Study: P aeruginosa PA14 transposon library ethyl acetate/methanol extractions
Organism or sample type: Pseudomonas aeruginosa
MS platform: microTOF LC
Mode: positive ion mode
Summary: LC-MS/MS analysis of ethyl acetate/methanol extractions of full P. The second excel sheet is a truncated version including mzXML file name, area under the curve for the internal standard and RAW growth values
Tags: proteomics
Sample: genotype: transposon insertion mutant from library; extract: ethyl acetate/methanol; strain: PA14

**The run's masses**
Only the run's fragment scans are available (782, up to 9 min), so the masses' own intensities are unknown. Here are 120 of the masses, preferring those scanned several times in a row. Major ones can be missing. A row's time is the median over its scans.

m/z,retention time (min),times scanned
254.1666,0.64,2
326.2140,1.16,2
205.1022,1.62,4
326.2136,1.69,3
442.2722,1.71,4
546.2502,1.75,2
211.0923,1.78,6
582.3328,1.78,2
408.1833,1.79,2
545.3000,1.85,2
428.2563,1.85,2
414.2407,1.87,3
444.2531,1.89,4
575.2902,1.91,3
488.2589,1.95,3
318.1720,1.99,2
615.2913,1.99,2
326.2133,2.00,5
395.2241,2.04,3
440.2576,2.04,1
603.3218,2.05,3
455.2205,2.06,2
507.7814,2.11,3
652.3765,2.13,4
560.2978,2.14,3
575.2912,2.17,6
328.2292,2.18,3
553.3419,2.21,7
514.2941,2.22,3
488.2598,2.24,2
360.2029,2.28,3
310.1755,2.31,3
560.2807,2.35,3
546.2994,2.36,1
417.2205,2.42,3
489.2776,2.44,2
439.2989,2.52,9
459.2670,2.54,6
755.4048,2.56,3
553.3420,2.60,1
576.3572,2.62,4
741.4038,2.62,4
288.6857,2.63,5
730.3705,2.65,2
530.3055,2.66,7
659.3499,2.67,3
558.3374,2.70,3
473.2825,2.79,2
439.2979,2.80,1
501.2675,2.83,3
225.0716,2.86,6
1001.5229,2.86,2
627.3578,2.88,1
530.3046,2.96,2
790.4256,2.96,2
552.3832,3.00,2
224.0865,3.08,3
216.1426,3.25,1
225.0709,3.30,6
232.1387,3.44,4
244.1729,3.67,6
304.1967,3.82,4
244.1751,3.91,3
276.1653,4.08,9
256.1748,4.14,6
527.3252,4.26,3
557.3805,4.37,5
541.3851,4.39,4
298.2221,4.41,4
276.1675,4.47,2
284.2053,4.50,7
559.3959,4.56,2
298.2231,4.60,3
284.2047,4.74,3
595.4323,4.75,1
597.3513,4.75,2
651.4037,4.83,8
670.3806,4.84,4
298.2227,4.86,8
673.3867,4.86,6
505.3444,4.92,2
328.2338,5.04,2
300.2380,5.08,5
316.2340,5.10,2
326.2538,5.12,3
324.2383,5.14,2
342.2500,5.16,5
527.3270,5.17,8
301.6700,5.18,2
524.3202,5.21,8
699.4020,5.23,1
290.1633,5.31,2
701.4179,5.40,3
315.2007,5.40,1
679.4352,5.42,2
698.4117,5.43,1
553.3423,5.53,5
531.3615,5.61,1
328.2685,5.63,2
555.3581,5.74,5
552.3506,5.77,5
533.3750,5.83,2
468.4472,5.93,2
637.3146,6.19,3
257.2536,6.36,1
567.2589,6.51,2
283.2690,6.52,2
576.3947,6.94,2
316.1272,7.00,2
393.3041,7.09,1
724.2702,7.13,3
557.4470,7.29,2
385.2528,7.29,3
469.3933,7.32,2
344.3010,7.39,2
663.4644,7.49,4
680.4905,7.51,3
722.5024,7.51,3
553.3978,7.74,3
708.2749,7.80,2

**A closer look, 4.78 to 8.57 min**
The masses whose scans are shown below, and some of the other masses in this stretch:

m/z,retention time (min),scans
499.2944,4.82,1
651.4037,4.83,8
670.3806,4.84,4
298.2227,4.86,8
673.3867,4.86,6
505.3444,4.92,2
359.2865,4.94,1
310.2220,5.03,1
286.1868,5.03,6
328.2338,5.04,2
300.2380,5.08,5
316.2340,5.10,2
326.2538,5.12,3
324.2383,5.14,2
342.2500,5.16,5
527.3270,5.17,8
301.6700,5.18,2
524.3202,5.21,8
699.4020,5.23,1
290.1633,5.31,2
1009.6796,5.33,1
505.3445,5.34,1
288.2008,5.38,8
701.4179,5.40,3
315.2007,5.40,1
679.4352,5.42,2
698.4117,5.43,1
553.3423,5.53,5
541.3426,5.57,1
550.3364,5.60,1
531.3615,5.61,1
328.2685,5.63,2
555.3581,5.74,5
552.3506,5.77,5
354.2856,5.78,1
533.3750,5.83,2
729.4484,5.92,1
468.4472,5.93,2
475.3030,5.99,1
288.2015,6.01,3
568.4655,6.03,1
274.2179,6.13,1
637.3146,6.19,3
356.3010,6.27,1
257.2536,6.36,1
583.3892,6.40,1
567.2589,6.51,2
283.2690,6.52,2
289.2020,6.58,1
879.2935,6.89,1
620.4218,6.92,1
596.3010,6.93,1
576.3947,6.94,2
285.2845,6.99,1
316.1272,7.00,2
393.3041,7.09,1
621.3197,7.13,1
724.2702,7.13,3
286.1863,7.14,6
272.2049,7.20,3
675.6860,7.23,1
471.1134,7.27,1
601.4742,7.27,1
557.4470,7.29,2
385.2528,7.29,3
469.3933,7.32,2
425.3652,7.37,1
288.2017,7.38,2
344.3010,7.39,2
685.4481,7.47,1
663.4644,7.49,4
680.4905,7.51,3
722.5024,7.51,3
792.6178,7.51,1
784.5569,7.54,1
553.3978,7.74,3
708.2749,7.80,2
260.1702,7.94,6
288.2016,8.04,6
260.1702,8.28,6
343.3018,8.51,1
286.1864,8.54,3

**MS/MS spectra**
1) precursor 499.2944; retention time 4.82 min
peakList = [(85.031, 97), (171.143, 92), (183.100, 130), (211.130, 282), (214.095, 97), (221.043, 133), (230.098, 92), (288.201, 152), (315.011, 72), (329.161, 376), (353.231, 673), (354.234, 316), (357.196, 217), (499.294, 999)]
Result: [M+Na]+ of C24H44O9; a weak lead is CCCCCCCC(CC(=O)O)OC(=O)CC(CCCCC)OC1OC(C)C(O)C(O)C1O or something close to it. This scan alone may not settle the call.
Structure candidates for C24H44O9 [M+Na]+, most likely first: CCCCCCCC(CC(=O)O)OC(=O)CC(CCCCC)OC1OC(C)C(O)C(O)C1O: 22% | other: 78%
Assigned peaks: 499.294: C24H44NaO9+ (precursor) | 211.130: C10H20NaO3+

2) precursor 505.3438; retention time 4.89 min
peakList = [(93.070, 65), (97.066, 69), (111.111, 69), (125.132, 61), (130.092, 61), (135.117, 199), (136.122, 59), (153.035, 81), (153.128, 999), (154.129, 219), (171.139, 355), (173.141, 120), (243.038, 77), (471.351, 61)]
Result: [M+H]+ of C26H48O9; a weak lead is Rha-C10-C10, CCCCCCCC(CC(=O)O)OC(=O)CC(CCCCCCC)OC1OC(C)C(O)C(O)C1O or something close to it. This scan alone may not settle the call.
Structure candidates for C26H48O9 [M+H]+, most likely first: Rha-C10-C10, CCCCCCCC(CC(=O)O)OC(=O)CC(CCCCCCC)OC1OC(C)C(O)C(O)C1O: 30% | CCCCCCCCCCCC(CC(=O)O)OC(=O)CC(CCC)OC1OC(C)C(O)C(O)C1O: 5% | other: 65%
Assigned peaks: 171.139: C10H19O2+ | 153.128: C10H17O+ | 135.117: C10H15+ | 125.132: C9H17+ | 97.066: C6H9O+ | 93.070: C7H9+

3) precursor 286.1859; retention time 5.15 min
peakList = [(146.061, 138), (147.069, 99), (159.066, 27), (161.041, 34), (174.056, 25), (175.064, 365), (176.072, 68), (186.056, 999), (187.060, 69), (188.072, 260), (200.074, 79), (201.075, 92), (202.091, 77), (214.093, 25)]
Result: Probably not a sample metabolite as such: calcium adduct ion, CaC15H29NNa+.

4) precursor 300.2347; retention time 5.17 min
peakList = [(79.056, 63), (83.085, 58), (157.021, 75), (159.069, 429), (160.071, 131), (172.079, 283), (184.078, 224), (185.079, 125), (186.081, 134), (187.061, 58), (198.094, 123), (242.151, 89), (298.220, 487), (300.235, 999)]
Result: Best ion formula, uncertain: C20H30NO+. This scan alone may not settle the call.

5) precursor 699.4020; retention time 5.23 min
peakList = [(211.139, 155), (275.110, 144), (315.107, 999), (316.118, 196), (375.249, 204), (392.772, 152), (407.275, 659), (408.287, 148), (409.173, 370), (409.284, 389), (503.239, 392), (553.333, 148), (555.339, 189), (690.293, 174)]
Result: [M+Na]+ of C34H60O13; a weak lead is CCCCCCC=CCC(CC(=O)O)OC(=O)CC(CCCCCCC)OC1OC(C)C(O)C(O)C1OC1OC(C)C(O)C(O)C1O or something close to it. This scan alone may not settle the call.
Assigned peaks: 555.339: C26H51O12+ (C8H9NaO lost) | 553.333: C28H50NaO9+ (C6H10O4 lost)

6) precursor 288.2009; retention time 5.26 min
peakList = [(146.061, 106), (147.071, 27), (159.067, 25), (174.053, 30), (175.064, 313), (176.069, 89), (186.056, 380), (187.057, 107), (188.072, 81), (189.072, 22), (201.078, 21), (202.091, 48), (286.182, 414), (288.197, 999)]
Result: Probably not a sample metabolite as such: calcium adduct ion, CaC17H30N+.

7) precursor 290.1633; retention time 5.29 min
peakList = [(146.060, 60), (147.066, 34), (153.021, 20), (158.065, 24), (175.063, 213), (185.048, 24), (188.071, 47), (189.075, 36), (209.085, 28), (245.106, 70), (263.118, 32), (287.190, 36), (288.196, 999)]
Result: Best ion formula, uncertain: C14H20N5O2+. Much of the strong signal is not assigned to this ion.

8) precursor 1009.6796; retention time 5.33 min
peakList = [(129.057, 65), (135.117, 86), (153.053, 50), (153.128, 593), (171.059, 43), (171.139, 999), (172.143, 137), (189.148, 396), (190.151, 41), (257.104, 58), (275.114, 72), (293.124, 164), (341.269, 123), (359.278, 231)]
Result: [2M+H]+ of C26H48O9; a weak lead is Rha-C10-C10, CCCCCCCC(CC(=O)O)OC(=O)CC(CCCCCCC)OC1OC(C)C(O)C(O)C1O or something close to it. This ion alone may not settle the call.
Assigned peaks: 359.278: C20H39O5+ | 341.269: C20H37O4+ | 293.124: C12H21O8+ | 275.114: C12H19O7+ | 257.104: C12H17O6+ | 189.148: C10H21O3+ | 171.139: C10H19O2+ | 153.128: C10H17O+ | 153.053: C8H9O3+ | 135.117: C10H15+

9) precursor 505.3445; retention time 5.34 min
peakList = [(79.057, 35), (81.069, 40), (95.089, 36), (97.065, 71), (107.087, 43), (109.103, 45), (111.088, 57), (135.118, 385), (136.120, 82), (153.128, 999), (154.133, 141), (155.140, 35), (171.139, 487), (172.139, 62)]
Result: Appears at about the same time as scan 8, and together they fit one molecule, C26H48O9, as [2M+H]+ there and [M+H]+ here. Likely Rha-C10-C10, CCCCCCCC(CC(=O)O)OC(=O)CC(CCCCCCC)OC1OC(C)C(O)C(O)C1O or a close isomer (C26H48O9, [M+H]+).
Assigned peaks: 171.139: C10H19O2+ | 153.128: C10H17O+ | 135.118: C10H15+ | 107.087: C8H11+ | 97.065: C6H9O+ | 81.069: C6H9+

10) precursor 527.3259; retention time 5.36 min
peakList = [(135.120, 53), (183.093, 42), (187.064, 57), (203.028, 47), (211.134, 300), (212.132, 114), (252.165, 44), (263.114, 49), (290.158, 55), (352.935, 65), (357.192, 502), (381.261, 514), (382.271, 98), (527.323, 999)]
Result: [M+Na]+ of C26H48O9; a weak lead is Rha-C10-C10, CCCCCCCC(CC(=O)O)OC(=O)CC(CCCCCCC)OC1OC(C)C(O)C(O)C1O or something close to it. This scan alone may not settle the call.
Assigned peaks: 527.323: C26H48NaO9+ (precursor) | 381.261: C20H38NaO5+ (C6H10O4 lost) | 263.114: C11H19O7+ | 211.134: C12H19O3+

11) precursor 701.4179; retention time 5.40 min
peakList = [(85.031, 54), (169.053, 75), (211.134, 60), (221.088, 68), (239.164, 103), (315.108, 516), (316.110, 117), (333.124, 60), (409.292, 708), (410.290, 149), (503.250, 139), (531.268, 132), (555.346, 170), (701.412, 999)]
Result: Ion C34H62NaO13+, likely [M+Na]+ of C34H62O13; structure open. This scan alone may not settle the call.
Structure candidates for C34H62O13 [M+Na]+, most likely first: CCCCCCCCCC(CC(=O)O)OC(=O)CC(CCCCCCC)OC1OC(C)C(O)C(O)C1OC1OC(C)C(O)C(O)C1O: 28% | other: 72%
Assigned peaks: 701.412: C34H62NaO13+ (precursor) | 555.346: C28H52NaO9+ (C6H10O4 lost) | 211.134: C12H19O3+

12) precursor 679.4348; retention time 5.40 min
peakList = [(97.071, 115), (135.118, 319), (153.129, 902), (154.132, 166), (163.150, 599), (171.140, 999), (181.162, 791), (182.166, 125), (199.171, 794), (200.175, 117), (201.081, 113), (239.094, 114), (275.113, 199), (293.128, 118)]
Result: Elutes with scan 11, and together they fit one molecule, C34H62O13, as [M+Na]+ there and [M+H]+ here. So this ion is probably C34H63O13+.
Assigned peaks: 275.113: C12H19O7+ | 239.094: C12H15O5+ | 199.171: C12H23O2+ | 163.150: C12H19+ | 153.129: C10H17O+ | 135.118: C10H15+

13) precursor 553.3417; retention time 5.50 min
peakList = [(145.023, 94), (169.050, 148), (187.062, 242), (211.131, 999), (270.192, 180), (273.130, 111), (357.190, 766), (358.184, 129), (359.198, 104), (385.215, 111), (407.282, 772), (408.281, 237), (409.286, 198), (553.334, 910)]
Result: Ion C28H50NaO9+, likely [M+Na]+ of C28H50O9; structure open. This scan alone may not settle the call.
Structure candidates for C28H50O9 [M+Na]+, most likely first: CCCCCCC=CCC(CC(=O)OC(CCCCCCC)CC(=O)O)OC1OC(C)C(O)C(O)C1O: 16% | CCCCCCCC=CC(CC(=O)O)OC(=O)CC(CCCCCCC)OC1OC(C)C(O)C(O)C1O (in silico): 5% | other: 79%
Assigned peaks: 553.334: C28H50NaO9+ (precursor) | 407.282: C24H39O5+ | 169.050: C8H9O4+

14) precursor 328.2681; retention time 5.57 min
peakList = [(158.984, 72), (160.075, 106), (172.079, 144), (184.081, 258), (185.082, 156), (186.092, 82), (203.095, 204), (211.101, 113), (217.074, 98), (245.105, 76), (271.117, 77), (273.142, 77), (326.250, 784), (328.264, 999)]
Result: Best ion formula, uncertain: C22H34NO+. This scan alone may not settle the call.

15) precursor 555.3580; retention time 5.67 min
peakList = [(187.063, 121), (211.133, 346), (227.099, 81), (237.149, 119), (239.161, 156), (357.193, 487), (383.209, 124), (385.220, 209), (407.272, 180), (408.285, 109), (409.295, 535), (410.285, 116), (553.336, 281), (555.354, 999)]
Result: Best ion formula, uncertain: C28H52NaO9+. This scan alone may not settle the call.
Structure candidates for C28H52O9 [M+Na]+, most likely first: CCCCCCCCCC(CC(=O)O)OC(=O)CC(CCCCCCC)OC1OC(C)C(O)C(O)C1O: 26% | CCCCCCCCCC(CC(=O)OC(CCCCCCC)CC(=O)O)OC1OC(C)C(O)C(O)C1O: 9% | other: 65%
Assigned peaks: 555.354: C28H52NaO9+ (precursor) | 407.272: C22H40NaO5+ (C6H12O4 lost) | 239.161: C12H24NaO3+ | 237.149: C14H21O3+ | 211.133: C12H19O3+

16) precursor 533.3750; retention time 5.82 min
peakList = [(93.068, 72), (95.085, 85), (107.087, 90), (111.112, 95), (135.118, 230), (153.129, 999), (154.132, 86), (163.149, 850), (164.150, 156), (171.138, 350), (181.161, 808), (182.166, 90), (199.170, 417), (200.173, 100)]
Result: [M+H]+ of C28H52O9; a weak lead is CCCCCCCCCC(CC(=O)OC(CCCCCCC)CC(=O)O)OC1OC(C)C(O)C(O)C1O or something close to it.
Structure candidates for C28H52O9 [M+H]+, most likely first: CCCCCCCCCC(CC(=O)OC(CCCCCCC)CC(=O)O)OC1OC(C)C(O)C(O)C1O: 26% | CCCCCCCCCC(CC(=O)O)OC(=O)CC(CCCCCCC)OC1OC(C)C(O)C(O)C1O: 18% | other: 56%
Assigned peaks: 199.170: C12H23O2+ | 171.138: C10H19O2+ | 163.149: C12H19+ | 153.129: C10H17O+ | 135.118: C10H15+ | 107.087: C8H11+ | 95.085: C7H11+ | 93.068: C7H9+

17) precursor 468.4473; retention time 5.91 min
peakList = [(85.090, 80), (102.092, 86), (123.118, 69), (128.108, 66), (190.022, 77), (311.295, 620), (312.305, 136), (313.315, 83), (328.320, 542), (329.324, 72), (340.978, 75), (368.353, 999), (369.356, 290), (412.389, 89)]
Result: Best ion formula, uncertain: C29H58NO3+. This scan alone may not settle the call.
Structure candidates for C29H57NO3 [M+H]+, most likely first: CCCCCCCCCCCCCCCCCC(=O)OCCN1C(C)(C)CC(O)CC1(C)C: 49% | other: 51%
Assigned peaks: 368.353: C23H46NO2+ (C6H12O lost) | 328.320: C20H42NO2+ (C9H16O lost) | 311.295: C20H39O2+ (C9H19NO lost) | 128.108: C7H14NO+ | 123.118: C9H15+ | 102.092: C5H12NO+

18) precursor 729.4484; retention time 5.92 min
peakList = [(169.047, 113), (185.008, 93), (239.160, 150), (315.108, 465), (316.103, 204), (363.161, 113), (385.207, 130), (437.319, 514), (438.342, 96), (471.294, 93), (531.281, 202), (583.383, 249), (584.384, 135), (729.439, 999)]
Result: Ion C36H66NaO13+, likely [M+Na]+ of C36H66O13; structure open. This scan alone may not settle the call.
Structure candidates for C36H66O13 [M+Na]+, most likely first: CCCCCCCCCCCC(CC(=O)OC(CCCCCCC)CC(=O)O)OC1OC(C)C(O)C(O)C1OC1OC(C)C(O)C(O)C1O (in silico): 14% | other: 86%
Assigned peaks: 729.439: C36H66NaO13+ (precursor) | 437.319: C24H46NaO5+ | 385.207: C16H33O10+ | 239.160: C12H24NaO3+ | 185.008: C7H5O6+ | 169.047: C6H10NaO4+

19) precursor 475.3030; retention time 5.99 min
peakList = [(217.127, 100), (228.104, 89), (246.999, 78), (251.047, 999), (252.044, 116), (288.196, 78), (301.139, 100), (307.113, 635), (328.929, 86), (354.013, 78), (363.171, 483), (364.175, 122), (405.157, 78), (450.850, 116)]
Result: Ion C28H44O4P+, likely [M+H]+ of C28H43O4P; structure open. This scan alone may not settle the call.
Structure candidates for C28H43O4P [M+H]+, most likely first: bis(2,4-ditert-butylphenyl) hydrogen phosphate, CC(C)(C)c1ccc(OP(=O)(O)Oc2ccc(C(C)(C)C)cc2C(C)(C)C)c(C(C)(C)C)c1: 47% | other: 53%
Assigned peaks: 363.171: C20H28O4P+ (C8H16 lost)

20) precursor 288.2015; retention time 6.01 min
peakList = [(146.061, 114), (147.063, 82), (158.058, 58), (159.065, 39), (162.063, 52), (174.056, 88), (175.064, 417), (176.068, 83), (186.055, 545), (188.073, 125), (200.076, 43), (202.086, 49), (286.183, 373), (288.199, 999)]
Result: Probably not a sample metabolite as such: calcium adduct ion, CaC17H30N+.

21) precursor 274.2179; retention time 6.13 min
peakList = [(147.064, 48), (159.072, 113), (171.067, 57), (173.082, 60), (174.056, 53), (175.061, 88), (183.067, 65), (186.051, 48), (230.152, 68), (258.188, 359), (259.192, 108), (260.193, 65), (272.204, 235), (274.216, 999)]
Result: Ion formula C18H28NO+; adduct and structure open. This scan alone may not settle the call.

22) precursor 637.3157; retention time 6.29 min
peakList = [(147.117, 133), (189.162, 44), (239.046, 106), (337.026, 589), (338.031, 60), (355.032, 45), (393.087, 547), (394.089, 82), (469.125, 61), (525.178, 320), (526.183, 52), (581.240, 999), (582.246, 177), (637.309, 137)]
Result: Best ion formula, uncertain: C33H51O8P2+.
Structure candidates for C33H50O8P2 [M+H]+, most likely first: CC(C)(C)c1ccc(OP2(=O)OCC3(CO2)COP(=O)(Oc2ccc(C(C)(C)C)cc2C(C)(C)C)OC3)c(C(C)(C)C)c1: 47% | other: 53%
Assigned peaks: 637.309: C33H51O8P2+ (precursor) | 581.240: C29H43O8P2+ (C4H8 lost) | 525.178: C25H35O8P2+ (C8H16 lost) | 393.087: C15H23O8P2+ | 189.162: C14H21+ | 147.117: C11H15+

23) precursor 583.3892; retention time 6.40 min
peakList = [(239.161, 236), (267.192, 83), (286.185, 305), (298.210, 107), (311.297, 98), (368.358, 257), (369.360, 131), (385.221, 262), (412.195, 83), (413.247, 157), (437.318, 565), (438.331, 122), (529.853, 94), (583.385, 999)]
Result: Best ion formula, uncertain: C30H56NaO9+. This scan alone may not settle the call.

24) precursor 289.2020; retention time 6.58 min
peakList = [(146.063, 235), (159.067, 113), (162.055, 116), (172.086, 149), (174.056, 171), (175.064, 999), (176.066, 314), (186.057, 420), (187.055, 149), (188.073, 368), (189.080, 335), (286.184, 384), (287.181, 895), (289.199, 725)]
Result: Best ion formula, uncertain: C18H26NO2+. What was isolated is the M+1 isotope of that ion.

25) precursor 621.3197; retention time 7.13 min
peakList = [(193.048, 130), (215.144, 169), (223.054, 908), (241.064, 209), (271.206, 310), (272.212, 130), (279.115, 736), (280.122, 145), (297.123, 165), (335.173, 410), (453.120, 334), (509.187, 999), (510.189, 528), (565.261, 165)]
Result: Best ion formula, uncertain: C33H51O7P2+.
Structure candidates for C33H50O7P2 [M+H]+, most likely first: CC(C)(C)c1ccc(OP2OCC3(CO2)COP(=O)(Oc2ccc(C(C)(C)C)cc2C(C)(C)C)OC3)c(C(C)(C)C)c1: 28% | other: 72%
Assigned peaks: 509.187: C25H35O7P2+ (C8H16 lost) | 453.120: C21H27O7P2+ (C12H24 lost) | 297.123: C15H22O4P+ | 271.206: C19H27O+ | 215.144: C15H19O+ | 193.048: C10H9O4+

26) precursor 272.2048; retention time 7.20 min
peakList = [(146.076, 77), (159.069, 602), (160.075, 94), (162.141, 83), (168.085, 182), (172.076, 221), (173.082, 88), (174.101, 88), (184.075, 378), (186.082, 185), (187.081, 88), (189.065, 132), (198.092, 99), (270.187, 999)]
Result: Probably not a sample metabolite as such: calcium adduct ion, CaC14H32O2+.

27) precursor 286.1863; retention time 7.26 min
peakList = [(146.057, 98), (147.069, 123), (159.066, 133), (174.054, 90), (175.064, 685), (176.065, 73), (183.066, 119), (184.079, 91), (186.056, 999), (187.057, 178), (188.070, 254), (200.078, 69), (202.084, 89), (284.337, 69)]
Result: Probably not a sample metabolite as such: calcium adduct ion, CaC17H28N+.

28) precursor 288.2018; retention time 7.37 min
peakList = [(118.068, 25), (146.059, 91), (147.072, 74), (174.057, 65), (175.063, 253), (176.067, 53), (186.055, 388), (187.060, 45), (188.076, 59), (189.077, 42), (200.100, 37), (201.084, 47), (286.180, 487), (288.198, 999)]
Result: Probably not a sample metabolite as such: calcium adduct ion, CaC17H30N+.

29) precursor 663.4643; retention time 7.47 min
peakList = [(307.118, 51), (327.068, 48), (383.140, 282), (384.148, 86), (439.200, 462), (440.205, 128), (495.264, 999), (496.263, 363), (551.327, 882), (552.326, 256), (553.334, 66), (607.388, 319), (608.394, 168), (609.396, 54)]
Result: Likely Tris(2,4-di-tert-butylphenyl)phosphate, CC(C)(C)c1ccc(OP(=O)(Oc2ccc(C(C)(C)C)cc2C(C)(C)C)Oc2ccc(C(C)(C)C)cc2C(C)(C)C)c(C(C)(C)C)c1 (C42H63O4P, [M+H]+).
Structure candidates for C42H63O4P [M+H]+, most likely first: Tris(2,4-di-tert-butylphenyl)phosphate, CC(C)(C)c1ccc(OP(=O)(Oc2ccc(C(C)(C)C)cc2C(C)(C)C)Oc2ccc(C(C)(C)C)cc2C(C)(C)C)c(C(C)(C)C)c1: 84% | other: 16%
Assigned peaks: 607.388: C38H56O4P+ (C4H8 lost) | 551.327: C34H48O4P+ (C8H16 lost) | 495.264: C30H40O4P+ (C12H24 lost) | 439.200: C26H32O4P+ | 383.140: C22H24O4P+

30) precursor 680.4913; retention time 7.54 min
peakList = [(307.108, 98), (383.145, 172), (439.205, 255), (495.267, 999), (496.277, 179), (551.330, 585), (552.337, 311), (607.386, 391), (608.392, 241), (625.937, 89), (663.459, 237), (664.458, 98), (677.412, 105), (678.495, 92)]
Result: Elutes with scan 29, and together they fit one molecule, C42H63O4P, as [M+H]+ there and [M+NH4]+ here. The ion is then C42H67NO4P+.
Assigned peaks: 663.459: C42H64O4P+ (NH3 lost) | 608.392: C37H55NO4P+ (C5H12 lost) | 607.386: C38H56O4P+ (C4H11N lost) | 551.330: C34H48O4P+ (C8H19N lost) | 495.267: C30H40O4P+ (C12H27N lost) | 439.205: C26H32O4P+ | 383.145: C22H24O4P+ | 307.108: C16H20O4P+

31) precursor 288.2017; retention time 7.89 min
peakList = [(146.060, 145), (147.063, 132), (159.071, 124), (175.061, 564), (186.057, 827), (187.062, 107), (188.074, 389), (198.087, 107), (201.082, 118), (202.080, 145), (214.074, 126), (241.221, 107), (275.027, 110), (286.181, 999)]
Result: Probably not a sample metabolite as such: magnesium adduct ion, MgC14H29N2ONa+.

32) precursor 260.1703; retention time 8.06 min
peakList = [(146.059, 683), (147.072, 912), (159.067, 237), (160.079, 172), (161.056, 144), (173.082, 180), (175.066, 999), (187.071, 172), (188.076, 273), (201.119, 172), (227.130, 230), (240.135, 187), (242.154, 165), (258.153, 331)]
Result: Probably not a sample metabolite as such: calcium adduct ion, CaC15H26N+. This scan alone may not settle the call.

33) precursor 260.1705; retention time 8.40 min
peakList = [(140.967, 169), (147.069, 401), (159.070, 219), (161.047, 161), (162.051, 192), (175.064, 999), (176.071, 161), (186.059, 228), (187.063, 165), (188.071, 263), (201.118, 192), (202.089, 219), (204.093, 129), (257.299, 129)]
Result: Probably not a sample metabolite as such: calcium adduct ion, CaC15H26N+. This scan alone may not settle the call.

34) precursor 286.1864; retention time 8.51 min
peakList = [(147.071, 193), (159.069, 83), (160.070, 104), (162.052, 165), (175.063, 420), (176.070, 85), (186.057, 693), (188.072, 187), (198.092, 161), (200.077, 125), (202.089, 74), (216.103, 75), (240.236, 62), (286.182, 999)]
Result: Probably not a sample metabolite as such: calcium adduct ion, CaC17H28N+. This scan alone may not settle the call.

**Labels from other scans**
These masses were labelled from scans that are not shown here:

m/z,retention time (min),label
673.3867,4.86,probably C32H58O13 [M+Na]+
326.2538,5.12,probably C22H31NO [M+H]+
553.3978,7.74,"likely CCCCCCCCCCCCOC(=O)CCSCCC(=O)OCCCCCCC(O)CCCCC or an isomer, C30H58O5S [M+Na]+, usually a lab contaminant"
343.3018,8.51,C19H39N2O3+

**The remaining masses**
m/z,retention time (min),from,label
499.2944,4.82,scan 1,"tentatively CCCCCCCC(CC(=O)O)OC(=O)CC(CCCCC)OC1OC(C)C(O)C(O)C1O or an isomer, C24H44O9 [M+Na]+"
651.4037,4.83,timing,probably [M+H]+ of the molecule that gives 673.3867 (C32H58O13)
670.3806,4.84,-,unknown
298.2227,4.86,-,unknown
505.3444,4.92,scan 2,"tentatively Rha-C10-C10 or an isomer, C26H48O9 [M+H]+"
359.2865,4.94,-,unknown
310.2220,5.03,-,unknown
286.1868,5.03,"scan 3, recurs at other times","probably a calcium adduct ion (perhaps background, or a peak's tail)"
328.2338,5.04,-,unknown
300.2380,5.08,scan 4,tentatively C20H30NO+
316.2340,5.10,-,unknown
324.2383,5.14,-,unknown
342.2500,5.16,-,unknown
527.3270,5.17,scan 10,"tentatively Rha-C10-C10 or an isomer, C26H48O9 [M+Na]+"
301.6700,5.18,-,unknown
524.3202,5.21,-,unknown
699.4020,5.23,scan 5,"tentatively CCCCCCC=CCC(CC(=O)O)OC(=O)CC(CCCCCCC)OC1OC(C)C(O)C(O)C1OC1OC(C)C(O)C(O)C1O or an isomer, C34H60O13 [M+Na]+"
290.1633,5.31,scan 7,tentatively C14H20N5O2+ (the spectrum may be mixed)
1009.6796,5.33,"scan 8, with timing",probably [2M+H]+ of the molecule that gives 505.3445 (likely Rha-C10-C10 or an isomer)
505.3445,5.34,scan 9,"likely Rha-C10-C10 or an isomer, C26H48O9 [M+H]+"
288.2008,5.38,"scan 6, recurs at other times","probably a calcium adduct ion (perhaps background, or a peak's tail)"
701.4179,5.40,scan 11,probably C34H62O13 [M+Na]+
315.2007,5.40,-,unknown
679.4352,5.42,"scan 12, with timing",probably [M+H]+ of the molecule that gives 701.4179 (C34H62O13)
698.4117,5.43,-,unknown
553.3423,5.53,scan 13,probably C28H50O9 [M+Na]+
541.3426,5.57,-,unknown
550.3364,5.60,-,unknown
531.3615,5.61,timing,probably [M+H]+ of the molecule that gives 553.3423 (C28H50O9)
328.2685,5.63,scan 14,tentatively C22H34NO+
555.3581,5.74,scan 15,tentatively C28H52NaO9+
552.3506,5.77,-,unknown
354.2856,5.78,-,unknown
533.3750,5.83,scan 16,"tentatively CCCCCCCCCC(CC(=O)OC(CCCCCCC)CC(=O)O)OC1OC(C)C(O)C(O)C1O or an isomer, C28H52O9 [M+H]+"
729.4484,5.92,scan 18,probably C36H66O13 [M+Na]+
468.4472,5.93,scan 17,tentatively C29H58NO3+
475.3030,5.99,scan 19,probably C28H43O4P [M+H]+
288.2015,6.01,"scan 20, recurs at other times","probably a calcium adduct ion (perhaps background, or a peak's tail)"
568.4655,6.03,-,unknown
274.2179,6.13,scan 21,probably C18H28NO+
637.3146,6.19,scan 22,tentatively C33H51O8P2+
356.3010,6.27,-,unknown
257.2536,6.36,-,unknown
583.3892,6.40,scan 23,tentatively C30H56NaO9+
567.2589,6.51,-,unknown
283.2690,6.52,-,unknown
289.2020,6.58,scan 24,perhaps an isotope peak of C18H26NO2+
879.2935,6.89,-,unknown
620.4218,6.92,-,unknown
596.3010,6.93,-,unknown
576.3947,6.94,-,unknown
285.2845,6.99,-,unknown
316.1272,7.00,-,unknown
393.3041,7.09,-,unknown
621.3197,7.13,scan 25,tentatively C33H51O7P2+
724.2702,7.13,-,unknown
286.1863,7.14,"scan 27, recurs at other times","probably a calcium adduct ion (perhaps background, or a peak's tail)"
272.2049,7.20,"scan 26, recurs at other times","probably a calcium adduct ion (perhaps background, or a peak's tail)"
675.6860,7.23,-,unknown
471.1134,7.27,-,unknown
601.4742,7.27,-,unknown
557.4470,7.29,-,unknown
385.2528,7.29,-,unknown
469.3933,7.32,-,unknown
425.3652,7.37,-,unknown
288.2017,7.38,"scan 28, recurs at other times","probably a calcium adduct ion (perhaps background, or a peak's tail)"
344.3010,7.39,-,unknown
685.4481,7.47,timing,"probably [M+Na]+ of the molecule that gives 663.4644 (likely Tris(2,4-di-tert-butylphenyl)phosphate), usually a lab contaminant"
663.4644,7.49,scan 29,"likely Tris(2,4-di-tert-butylphenyl)phosphate, C42H63O4P [M+H]+, usually a lab contaminant"
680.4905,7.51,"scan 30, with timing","probably [M+NH4]+ of the molecule that gives 663.4644 (likely Tris(2,4-di-tert-butylphenyl)phosphate), usually a lab contaminant"
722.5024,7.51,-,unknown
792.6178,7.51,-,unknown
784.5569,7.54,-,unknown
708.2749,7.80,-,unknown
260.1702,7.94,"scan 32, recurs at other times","probably a calcium adduct ion (perhaps background, or a peak's tail)"
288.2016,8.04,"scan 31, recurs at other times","probably a magnesium adduct ion (perhaps background, or a peak's tail)"
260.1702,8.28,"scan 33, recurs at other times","probably a calcium adduct ion (perhaps background, or a peak's tail)"
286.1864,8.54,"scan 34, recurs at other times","probably a calcium adduct ion (perhaps background, or a peak's tail)"

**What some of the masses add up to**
- At 4.86 min, 2 masses probably come from one molecule, C32H58O13: 673.3867 [M+Na]+ and 651.4037 [M+H]+.
- At 5.34 min, 2 masses probably come from one molecule, likely Rha-C10-C10 or an isomer (C26H48O9): 505.3445 [M+H]+ and 1009.6796 [2M+H]+.
- At 5.40 min, 2 masses probably come from one molecule, C34H62O13: 701.4179 [M+Na]+ and 679.4352 [M+H]+.
- At 5.53 min, 2 masses probably come from one molecule, C28H50O9: 553.3423 [M+Na]+ and 531.3615 [M+H]+.
- At 7.49 min, 3 masses probably come from one molecule, likely Tris(2,4-di-tert-butylphenyl)phosphate (C42H63O4P), usually a lab contaminant: 663.4644 [M+H]+, 685.4481 [M+Na]+ and 680.4905 [M+NH4]+.